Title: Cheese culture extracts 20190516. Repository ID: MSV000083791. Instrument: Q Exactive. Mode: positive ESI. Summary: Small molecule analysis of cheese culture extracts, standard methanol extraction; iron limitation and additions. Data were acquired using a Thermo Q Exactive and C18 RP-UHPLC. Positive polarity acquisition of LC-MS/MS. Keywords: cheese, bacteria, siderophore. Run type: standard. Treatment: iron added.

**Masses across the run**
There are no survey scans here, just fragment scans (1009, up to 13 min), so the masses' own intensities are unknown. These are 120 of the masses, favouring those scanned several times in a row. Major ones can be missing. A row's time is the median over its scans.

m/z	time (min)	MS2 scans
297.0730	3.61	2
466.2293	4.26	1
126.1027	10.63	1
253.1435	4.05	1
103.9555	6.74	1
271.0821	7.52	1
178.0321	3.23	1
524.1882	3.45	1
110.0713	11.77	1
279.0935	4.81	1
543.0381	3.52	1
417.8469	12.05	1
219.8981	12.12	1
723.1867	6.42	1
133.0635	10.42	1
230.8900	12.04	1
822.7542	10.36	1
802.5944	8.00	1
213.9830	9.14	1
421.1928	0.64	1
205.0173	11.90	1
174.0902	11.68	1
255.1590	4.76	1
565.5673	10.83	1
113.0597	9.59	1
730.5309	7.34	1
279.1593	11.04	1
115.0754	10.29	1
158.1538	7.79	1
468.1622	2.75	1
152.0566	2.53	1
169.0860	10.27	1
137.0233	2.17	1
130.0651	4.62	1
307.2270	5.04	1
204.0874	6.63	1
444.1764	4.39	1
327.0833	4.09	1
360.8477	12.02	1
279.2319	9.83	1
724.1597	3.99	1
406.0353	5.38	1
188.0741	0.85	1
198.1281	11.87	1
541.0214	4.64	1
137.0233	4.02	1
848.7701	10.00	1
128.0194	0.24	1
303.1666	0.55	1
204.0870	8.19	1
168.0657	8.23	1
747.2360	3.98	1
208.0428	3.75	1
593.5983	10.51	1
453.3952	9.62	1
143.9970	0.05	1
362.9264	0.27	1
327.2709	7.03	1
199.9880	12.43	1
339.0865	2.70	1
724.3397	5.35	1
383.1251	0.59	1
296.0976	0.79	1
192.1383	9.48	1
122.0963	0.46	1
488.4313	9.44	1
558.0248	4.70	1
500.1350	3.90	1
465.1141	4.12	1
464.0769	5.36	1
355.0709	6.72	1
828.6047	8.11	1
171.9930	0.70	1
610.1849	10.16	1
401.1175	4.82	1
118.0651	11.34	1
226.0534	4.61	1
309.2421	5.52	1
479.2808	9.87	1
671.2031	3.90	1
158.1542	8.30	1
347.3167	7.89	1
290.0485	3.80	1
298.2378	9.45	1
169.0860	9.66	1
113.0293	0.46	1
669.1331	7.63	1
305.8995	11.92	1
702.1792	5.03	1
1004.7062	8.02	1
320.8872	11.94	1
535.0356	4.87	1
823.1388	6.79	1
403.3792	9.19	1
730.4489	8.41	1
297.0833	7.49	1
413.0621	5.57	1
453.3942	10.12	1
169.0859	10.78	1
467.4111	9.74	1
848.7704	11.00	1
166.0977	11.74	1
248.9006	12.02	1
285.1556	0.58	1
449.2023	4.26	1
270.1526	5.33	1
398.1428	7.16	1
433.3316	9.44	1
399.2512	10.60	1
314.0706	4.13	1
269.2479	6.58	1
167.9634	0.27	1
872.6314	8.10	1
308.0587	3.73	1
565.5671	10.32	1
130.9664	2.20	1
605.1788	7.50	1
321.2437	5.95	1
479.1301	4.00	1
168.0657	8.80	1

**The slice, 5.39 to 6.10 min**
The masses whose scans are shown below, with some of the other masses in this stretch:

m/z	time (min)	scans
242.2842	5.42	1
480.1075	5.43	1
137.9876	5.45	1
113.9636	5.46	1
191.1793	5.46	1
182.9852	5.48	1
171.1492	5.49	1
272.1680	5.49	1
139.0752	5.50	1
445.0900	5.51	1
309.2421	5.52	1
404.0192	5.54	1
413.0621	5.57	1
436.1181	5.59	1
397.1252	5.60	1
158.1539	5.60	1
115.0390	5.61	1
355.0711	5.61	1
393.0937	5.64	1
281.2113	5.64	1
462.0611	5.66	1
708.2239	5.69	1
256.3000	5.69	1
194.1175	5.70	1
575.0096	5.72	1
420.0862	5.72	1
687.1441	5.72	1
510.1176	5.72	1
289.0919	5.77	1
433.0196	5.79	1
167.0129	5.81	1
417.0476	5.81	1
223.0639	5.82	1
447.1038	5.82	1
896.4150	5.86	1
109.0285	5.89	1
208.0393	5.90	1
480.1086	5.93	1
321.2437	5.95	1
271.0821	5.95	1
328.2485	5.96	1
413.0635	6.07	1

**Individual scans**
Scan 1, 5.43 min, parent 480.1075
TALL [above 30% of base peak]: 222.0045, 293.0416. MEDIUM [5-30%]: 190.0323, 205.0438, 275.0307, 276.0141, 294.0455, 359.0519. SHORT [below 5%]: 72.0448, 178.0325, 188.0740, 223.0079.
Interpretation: Ion C21H26N3O4S3+, likely [M+H]+ of C21H25N3O4S3; structure open. (p = 0.95). Likely class: Carboxylic acids and derivatives.
Peak formulas, by exact mass:
- 190.0323 C10H8NOS+
- 205.0438 C10H9N2OS+
- 222.0045 C10H8NOS2+
- 275.0307 C13H11N2OS2+
- 293.0416 C13H13N2O2S2+
- 359.0519 C17H15N2O3S2+

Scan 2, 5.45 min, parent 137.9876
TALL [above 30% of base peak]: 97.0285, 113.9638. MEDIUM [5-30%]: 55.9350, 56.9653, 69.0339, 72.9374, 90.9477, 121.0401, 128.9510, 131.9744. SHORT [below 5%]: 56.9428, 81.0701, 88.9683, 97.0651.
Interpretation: Reads as inorganic or metal-containing ion. (p = 0.80)

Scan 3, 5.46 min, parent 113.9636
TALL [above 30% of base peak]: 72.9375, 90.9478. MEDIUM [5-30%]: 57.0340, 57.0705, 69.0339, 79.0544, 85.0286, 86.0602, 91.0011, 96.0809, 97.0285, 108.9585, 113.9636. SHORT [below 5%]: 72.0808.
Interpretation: Probably not a sample metabolite as such: iron adduct ion, FeC2H4NO+. (p = 0.97)

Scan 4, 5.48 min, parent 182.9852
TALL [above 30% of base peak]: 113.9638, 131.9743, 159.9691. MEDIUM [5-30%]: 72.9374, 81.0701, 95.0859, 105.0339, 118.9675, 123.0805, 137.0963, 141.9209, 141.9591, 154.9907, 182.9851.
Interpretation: Reads as inorganic or metal-containing ion. (p = 0.80)

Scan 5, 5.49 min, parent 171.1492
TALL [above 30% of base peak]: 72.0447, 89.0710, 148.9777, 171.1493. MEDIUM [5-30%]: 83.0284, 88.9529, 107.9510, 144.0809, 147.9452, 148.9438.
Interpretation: Likely 3-Cyclohexyl-1,1-dimethylurea, CN(C)C(=O)NC1CCCCC1 (C9H18N2O, [M+H]+). (p = 0.71).
Candidates for C9H18N2O [M+H]+, with the chance of each:
- 3-Cyclohexyl-1,1-dimethylurea, CN(C)C(=O)NC1CCCCC1 (71%)
- not listed (29%)
Peak formulas, by exact mass:
- 72.0447 C3H6NO+ loss of C6H13N
- 89.0710 C3H9N2O+ loss of C6H10
- 171.1493 precursor

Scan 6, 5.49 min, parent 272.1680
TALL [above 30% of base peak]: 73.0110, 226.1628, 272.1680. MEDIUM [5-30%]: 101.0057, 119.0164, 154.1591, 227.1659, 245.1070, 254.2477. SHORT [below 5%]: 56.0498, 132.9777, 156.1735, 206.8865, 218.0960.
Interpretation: Ion C14H26NO2S+, likely [M+H]+ of C14H25NO2S; structure open. (p = 0.84).
Candidates for C14H25NO2S [M+H]+, with the chance of each:
- CCCCCCCCCC1=NC(C)(C(=O)O)CS1 (in silico) (17%)
- not listed (83%)
Peak formulas, by exact mass:
- 73.0110 C3H5S+
- 101.0057 C4H5OS+
- 119.0164 C4H7O2S+
- 154.1591 C10H20N+
- 226.1628 C13H24NS+ loss of CH2O2
- 272.1680 precursor

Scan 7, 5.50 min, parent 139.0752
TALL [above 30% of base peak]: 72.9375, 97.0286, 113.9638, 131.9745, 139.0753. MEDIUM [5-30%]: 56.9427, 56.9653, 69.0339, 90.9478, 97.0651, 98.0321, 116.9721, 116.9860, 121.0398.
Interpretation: Ion C8H11O2+, likely [M+H]+ of C8H10O2; structure open. Much of the strong signal is not assigned to this ion.

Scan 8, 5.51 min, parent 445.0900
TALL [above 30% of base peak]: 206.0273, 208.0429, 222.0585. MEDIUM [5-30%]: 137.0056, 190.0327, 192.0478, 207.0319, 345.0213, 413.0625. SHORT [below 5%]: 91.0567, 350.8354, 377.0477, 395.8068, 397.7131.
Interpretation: Ion formula probably C21H21N2O5S2+. (p = 0.84).
Peak formulas, by exact mass:
- 137.0056 C7H5OS+
- 190.0327 C10H8NOS+
- 192.0478 C10H10NOS+
- 206.0273 C10H8NO2S+
- 208.0429 C10H10NO2S+
- 222.0585 C11H12NO2S+
- 413.0625 C20H17N2O4S2+ loss of CH4O

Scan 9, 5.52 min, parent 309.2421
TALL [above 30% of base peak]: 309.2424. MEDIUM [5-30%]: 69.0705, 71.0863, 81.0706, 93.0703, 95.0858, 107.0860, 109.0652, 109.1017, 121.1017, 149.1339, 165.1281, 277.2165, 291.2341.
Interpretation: The ion is C19H33O3+. (p = 0.99).
Peak formulas, by exact mass:
- 69.0705 C5H9+
- 71.0863 C5H11+
- 81.0706 C6H9+
- 93.0703 C7H9+
- 95.0858 C7H11+
- 107.0860 C8H11+
- 109.0652 C7H9O+
- 109.1017 C8H13+
- 121.1017 C9H13+
- 165.1281 C11H17O+
- 277.2165 C18H29O2+ loss of CH4O
- 309.2424 precursor

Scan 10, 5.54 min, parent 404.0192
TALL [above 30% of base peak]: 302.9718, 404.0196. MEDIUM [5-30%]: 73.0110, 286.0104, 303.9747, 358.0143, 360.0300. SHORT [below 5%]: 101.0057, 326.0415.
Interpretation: Ion C17H14N3O3S3+, likely [M+H]+ of C17H13N3O3S3; structure open. (p = 0.75).
Candidates for C17H13N3O3S3 [M+H]+, with the chance of each:
- CC1(C(=O)O)CSC(c2csc(-c3csc(-c4ccccc4O)n3)n2)=N1 (in silico) (15%)
- not listed (85%)
Peak formulas, by exact mass:
- 73.0110 C3H5S+
- 286.0104 C13H8N3OS2+
- 302.9718 C13H7N2OS3+
- 358.0143 C16H12N3OS3+ loss of CH2O2
- 360.0300 C16H14N3OS3+ loss of CO2
- 404.0196 precursor

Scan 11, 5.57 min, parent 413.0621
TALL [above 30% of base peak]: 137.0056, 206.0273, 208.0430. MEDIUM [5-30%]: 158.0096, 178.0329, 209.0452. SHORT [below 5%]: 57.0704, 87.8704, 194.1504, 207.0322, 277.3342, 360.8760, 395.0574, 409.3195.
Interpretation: Probably not a sample metabolite as such: iron adduct ion, FeC12H23NO11+. (p = 0.50)

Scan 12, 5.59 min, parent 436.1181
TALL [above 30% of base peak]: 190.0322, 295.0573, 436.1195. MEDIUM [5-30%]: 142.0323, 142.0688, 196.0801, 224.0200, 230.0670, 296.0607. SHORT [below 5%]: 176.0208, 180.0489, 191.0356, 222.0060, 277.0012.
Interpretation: Ion C20H26N3O2S3+, likely [M+H]+ of C20H25N3O2S3; structure open. (p = 0.73).
Candidates for C20H25N3O2S3 [M+H]+, with the chance of each:
- C=CC1(C)CSC(CC(O)C2CSC(C3CSC(c4ccccc4O)=N3)N2)=N1 (in silico) (13%)
- C=C1CSC(C(C)(C)C(O)C2CSC(C3CSC(c4ccccc4O)=N3)N2)=N1 (in silico) (5%)
- not listed (82%)
Peak formulas, by exact mass:
- 142.0323 C6H8NOS+
- 142.0688 C7H12NS+
- 180.0489 C9H10NOS+
- 190.0322 C10H8NOS+
- 196.0801 C10H14NOS+
- 224.0200 C10H10NOS2+
- 230.0670 C10H16NOS2+
- 295.0573 C13H15N2O2S2+
- 436.1195 precursor

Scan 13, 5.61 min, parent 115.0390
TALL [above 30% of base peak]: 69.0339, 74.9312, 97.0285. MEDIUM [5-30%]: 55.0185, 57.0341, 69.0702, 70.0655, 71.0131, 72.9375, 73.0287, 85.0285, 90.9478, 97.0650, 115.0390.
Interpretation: Losses from the precursor: H2O to 97.0285, CH2O to 85.0285, CH2O2 to 69.0339. By mass alone: 97.0285 C5H5O2+, 85.0285 C4H5O2+, 73.0287 C3H5O2+, 71.0131 C3H3O2+, 69.0339 C4H5O+, 57.0341 C3H5O+, 55.0185 C3H3O+.

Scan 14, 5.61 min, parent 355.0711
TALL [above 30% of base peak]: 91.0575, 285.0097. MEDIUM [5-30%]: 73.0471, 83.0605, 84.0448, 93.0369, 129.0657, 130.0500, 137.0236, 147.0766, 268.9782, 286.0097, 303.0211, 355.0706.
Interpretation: Reads as siloxane background ion. (p = 0.95)

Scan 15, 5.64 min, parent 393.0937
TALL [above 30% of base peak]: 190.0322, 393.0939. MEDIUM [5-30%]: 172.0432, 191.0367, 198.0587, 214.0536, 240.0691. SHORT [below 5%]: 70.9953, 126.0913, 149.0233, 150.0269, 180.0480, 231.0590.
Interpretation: Tentative formulas, best first: C18H21N2O4S2+, score 0.64. Top candidate: [M+H]+ of C18H20N2O4S2. Under C18H21N2O4S2+: fragments: 240.0691 C11H14NO3S+, 214.0536 C9H12NO3S+, 198.0587 C9H12NO2S+, 190.0322 C10H8NOS+, 172.0432 C7H10NO2S+, 149.0233 C8H5O3+, 126.0913 C7H12NO+, 70.9953 C3H3S+.

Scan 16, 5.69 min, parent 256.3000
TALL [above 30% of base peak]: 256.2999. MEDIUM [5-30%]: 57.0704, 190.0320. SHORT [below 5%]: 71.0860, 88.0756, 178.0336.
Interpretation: The ion is C17H38N+.

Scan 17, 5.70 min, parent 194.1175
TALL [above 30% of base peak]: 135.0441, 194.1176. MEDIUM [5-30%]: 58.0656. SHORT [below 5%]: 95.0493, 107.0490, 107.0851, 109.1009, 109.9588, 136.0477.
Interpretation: Ion C11H16NO2+, likely [M]+ of C11H16NO2; structure open. (p = 0.87).
Candidates for C11H16NO2 [M]+, with the chance of each:
- (4-carboxyphenyl)methyl-trimethylazanium, C[N+](C)(C)Cc1ccc(C(=O)O)cc1 (55%)
- (3-carboxyphenyl)methyl-trimethylazanium, C[N+](C)(C)Cc1cccc(C(=O)O)c1 (6%)
- not listed (39%)
Peak formulas, by exact mass:
- 58.0656 C3H8N+
- 135.0441 C8H7O2+ loss of C3H9N
- 194.1176 precursor

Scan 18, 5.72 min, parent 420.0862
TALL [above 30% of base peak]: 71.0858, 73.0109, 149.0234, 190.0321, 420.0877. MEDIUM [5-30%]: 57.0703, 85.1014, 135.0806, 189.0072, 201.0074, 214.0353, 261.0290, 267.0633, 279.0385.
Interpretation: Tentative formulas, best first: C18H18N3O7S+, score 0.83. Top candidate: [M+H]+ of C18H17N3O7S. Under C18H18N3O7S+: assigned product ions: 214.0353 C8H8NO6+, 201.0074 C4H9O7S+, 190.0321 C10H8NOS+, 189.0072 C3H9O7S+, 149.0234 C8H5O3+, 135.0806 C9H11O+, 73.0109 C3H5S+, 71.0858 C5H11+, 57.0703 C4H9+.

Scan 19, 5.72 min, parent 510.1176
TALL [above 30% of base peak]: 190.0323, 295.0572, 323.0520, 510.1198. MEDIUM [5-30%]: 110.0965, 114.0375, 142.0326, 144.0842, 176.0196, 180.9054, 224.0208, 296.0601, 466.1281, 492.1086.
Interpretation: Losses from the precursor: H2O to 492.1086, CO2 to 466.1281. By mass alone: 110.0965 C7H12N+. Tentative formulas, best first: C21H24N3O10S+, score 0.15.

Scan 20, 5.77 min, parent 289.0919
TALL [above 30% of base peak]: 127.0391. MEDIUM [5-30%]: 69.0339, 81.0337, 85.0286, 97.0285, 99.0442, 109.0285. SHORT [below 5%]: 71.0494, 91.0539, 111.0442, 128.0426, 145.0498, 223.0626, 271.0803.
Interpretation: The ion is C12H17O8+. (p = 1.00).
Peak formulas, by exact mass:
- 69.0339 C4H5O+
- 71.0494 C4H7O+
- 81.0337 C5H5O+
- 85.0286 C4H5O2+
- 97.0285 C5H5O2+
- 99.0442 C5H7O2+
- 109.0285 C6H5O2+
- 127.0391 C6H7O3+

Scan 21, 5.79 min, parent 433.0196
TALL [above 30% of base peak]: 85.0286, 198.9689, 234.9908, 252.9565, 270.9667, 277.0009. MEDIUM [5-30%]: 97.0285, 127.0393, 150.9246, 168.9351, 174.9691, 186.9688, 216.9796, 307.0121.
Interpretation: Losses from the precursor: C6H10O5 to 270.9667, C6H12O6 to 252.9565. By mass alone: 127.0393 C6H7O3+, 97.0285 C5H5O2+, 85.0286 C4H5O2+.

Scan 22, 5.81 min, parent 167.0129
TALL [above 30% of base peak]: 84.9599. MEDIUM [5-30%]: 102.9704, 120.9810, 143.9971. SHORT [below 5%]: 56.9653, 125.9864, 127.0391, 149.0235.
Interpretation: Reads as inorganic or metal-containing ion. (p = 0.80)

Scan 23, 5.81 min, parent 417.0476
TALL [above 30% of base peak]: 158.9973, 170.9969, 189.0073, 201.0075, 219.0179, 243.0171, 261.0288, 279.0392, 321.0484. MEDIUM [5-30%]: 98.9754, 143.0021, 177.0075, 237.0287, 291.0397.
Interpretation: Not annotated.

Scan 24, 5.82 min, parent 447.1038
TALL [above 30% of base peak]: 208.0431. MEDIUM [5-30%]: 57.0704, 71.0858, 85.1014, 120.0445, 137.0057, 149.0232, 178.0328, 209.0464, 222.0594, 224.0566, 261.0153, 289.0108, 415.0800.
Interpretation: By mass alone: 85.1014 C6H13+, 71.0858 C5H11+, 57.0704 C4H9+. Tentative formulas, best first: C21H23N2O5S2+, score 0.11.

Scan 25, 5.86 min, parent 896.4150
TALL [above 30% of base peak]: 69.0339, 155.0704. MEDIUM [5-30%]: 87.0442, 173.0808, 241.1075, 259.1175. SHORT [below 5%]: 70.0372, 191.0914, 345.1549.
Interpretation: Likely CC(O)CC(=O)OC(C)CC(=O)OC(C)CC(=O)OC(C)CC(=O)OC(C)CC(=O)OC(C)CC(=O)OC(C)CC(=O)OC(C)CC(=O)OC(C)CC(=O)OC(C)CC(=O)O (C40H62O21, [M+NH4]+). (p = 0.74). Likely class: Carboxylic acids and derivatives.
Candidates for C40H62O21 [M+NH4]+, with the chance of each:
- CC(O)CC(=O)OC(C)CC(=O)OC(C)CC(=O)OC(C)CC(=O)OC(C)CC(=O)OC(C)CC(=O)OC(C)CC(=O)OC(C)CC(=O)OC(C)CC(=O)OC(C)CC(=O)O (74%)
- not listed (26%)
Peak formulas, by exact mass:
- 69.0339 C4H5O+
- 87.0442 C4H7O2+
- 155.0704 C8H11O3+
- 173.0808 C8H13O4+
- 241.1075 C12H17O5+
- 259.1175 C12H19O6+

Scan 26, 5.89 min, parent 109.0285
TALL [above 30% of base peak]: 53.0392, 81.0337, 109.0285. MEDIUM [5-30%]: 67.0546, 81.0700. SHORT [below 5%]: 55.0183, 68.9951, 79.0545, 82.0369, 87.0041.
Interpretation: The ion is C6H5O2+. (p = 1.00).
Peak formulas, by exact mass:
- 53.0392 C4H5+ loss of C2O2
- 81.0337 C5H5O+ loss of CO
- 109.0285 precursor

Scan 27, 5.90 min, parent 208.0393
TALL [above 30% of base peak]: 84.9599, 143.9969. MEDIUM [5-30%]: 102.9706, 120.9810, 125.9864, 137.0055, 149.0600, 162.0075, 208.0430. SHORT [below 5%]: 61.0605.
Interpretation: Probably not a sample metabolite as such: calcium adduct ion, CaC7H10N3O2+. (p = 0.80)

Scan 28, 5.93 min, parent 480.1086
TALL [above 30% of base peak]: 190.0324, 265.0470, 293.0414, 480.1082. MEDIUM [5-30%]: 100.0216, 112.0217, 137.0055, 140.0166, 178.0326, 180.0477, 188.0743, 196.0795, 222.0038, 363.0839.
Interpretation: Ion C21H26N3O4S3+, likely [M+H]+ of C21H25N3O4S3; structure open. (p = 0.98).
Peak formulas, by exact mass:
- 100.0216 C4H6NS+
- 112.0217 C5H6NS+
- 137.0055 C7H5OS+
- 140.0166 C6H6NOS+
- 178.0326 C9H8NOS+
- 180.0477 C9H10NOS+
- 188.0743 C8H14NO2S+
- 190.0324 C10H8NOS+
- 196.0795 C10H14NOS+
- 222.0038 C10H8NOS2+
- 265.0470 C12H13N2OS2+
- 293.0414 C13H13N2O2S2+
- 363.0839 C17H19N2O3S2+
- 480.1082 precursor

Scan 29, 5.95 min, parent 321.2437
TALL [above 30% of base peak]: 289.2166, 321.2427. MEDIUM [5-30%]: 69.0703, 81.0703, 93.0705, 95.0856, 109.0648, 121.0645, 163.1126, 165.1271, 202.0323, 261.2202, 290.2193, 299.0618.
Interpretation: Ion formula probably C20H33O3+. (p = 0.59).
Peak formulas, by exact mass:
- 69.0703 C5H9+
- 81.0703 C6H9+
- 93.0705 C7H9+
- 95.0856 C7H11+
- 109.0648 C7H9O+
- 121.0645 C8H9O+
- 163.1126 C11H15O+
- 165.1271 C11H17O+
- 289.2166 C19H29O2+ loss of CH4O
- 321.2427 precursor

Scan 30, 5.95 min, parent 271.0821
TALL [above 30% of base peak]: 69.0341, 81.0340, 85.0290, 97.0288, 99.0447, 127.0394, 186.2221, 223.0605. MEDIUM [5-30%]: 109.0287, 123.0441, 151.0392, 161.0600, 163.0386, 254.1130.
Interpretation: Ion formula probably C12H15O7+. (p = 0.61).
Peak formulas, by exact mass:
- 69.0341 C4H5O+
- 81.0340 C5H5O+
- 85.0290 C4H5O2+
- 97.0288 C5H5O2+
- 99.0447 C5H7O2+
- 109.0287 C6H5O2+
- 123.0441 C7H7O2+
- 127.0394 C6H7O3+
- 151.0392 C8H7O3+
- 161.0600 C10H9O2+
- 163.0386 C9H7O3+
- 223.0605 C11H11O5+ loss of CH4O2

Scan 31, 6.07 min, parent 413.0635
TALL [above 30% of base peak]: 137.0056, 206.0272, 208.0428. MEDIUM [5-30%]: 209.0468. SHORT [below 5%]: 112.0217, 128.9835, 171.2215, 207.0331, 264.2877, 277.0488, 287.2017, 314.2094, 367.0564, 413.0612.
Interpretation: Probably not a sample metabolite as such: iron adduct ion, FeC12H23NO11+. (p = 0.50)

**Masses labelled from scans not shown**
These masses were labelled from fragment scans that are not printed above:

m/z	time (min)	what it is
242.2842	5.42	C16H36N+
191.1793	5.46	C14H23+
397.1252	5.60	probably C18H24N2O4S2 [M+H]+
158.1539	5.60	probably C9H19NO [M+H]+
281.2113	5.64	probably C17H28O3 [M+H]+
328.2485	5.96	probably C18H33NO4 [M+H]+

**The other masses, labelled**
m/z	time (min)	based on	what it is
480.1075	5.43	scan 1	probably C21H25N3O4S3 [M+H]+
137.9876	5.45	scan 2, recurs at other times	probably an inorganic or metal-containing ion (perhaps background, or a peak's tail)
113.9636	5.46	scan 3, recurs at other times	probably an iron adduct ion (perhaps background, or a peak's tail)
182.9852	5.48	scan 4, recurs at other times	probably an inorganic or metal-containing ion (perhaps background, or a peak's tail)
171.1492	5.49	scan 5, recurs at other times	likely 3-Cyclohexyl-1,1-dimethylurea, C9H18N2O [M+H]+ (perhaps background, or a peak's tail)
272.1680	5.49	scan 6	probably C14H25NO2S [M+H]+
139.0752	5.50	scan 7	probably C8H10O2 [M+H]+ (the spectrum may be mixed)
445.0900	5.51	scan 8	tentatively C21H21N2O5S2+
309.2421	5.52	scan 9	C19H33O3+
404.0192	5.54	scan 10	probably C17H13N3O3S3 [M+H]+
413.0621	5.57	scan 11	probably an iron adduct ion
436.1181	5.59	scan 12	probably C20H25N3O2S3 [M+H]+
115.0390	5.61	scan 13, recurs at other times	unknown (perhaps background, or a peak's tail)
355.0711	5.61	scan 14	probably a siloxane background ion
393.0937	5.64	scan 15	unknown
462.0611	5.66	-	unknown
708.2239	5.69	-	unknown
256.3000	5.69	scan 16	probably C17H38N+
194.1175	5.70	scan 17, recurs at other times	probably C11H16NO2 [M]+ (perhaps background, or a peak's tail)
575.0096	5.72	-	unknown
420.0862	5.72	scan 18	unknown
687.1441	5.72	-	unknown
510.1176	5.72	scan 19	unknown
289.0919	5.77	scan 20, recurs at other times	C12H17O8+ (perhaps background, or a peak's tail)
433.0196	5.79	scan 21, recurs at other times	unknown (perhaps background, or a peak's tail)
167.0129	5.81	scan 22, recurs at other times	probably an inorganic or metal-containing ion (perhaps background, or a peak's tail)
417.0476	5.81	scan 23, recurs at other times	unknown (perhaps background, or a peak's tail)
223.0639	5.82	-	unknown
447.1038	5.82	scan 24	unknown
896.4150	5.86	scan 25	likely CC(O)CC(=O)OC(C)CC(=O)OC(C)CC(=O)OC(C)CC(=O)OC(C)CC(=O)OC(C)CC(=O)OC(C)CC(=O)OC(C)CC(=O)OC(C)CC(=O)OC(C)CC(=O)O, C40H62O21 [M+NH4]+
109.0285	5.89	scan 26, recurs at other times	C6H5O2+ (perhaps background, or a peak's tail)
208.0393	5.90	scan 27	probably a calcium adduct ion
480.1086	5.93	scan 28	probably C21H25N3O4S3 [M+H]+
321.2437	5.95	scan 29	tentatively C20H33O3+
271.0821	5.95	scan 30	tentatively C12H15O7+
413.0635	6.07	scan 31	probably an iron adduct ion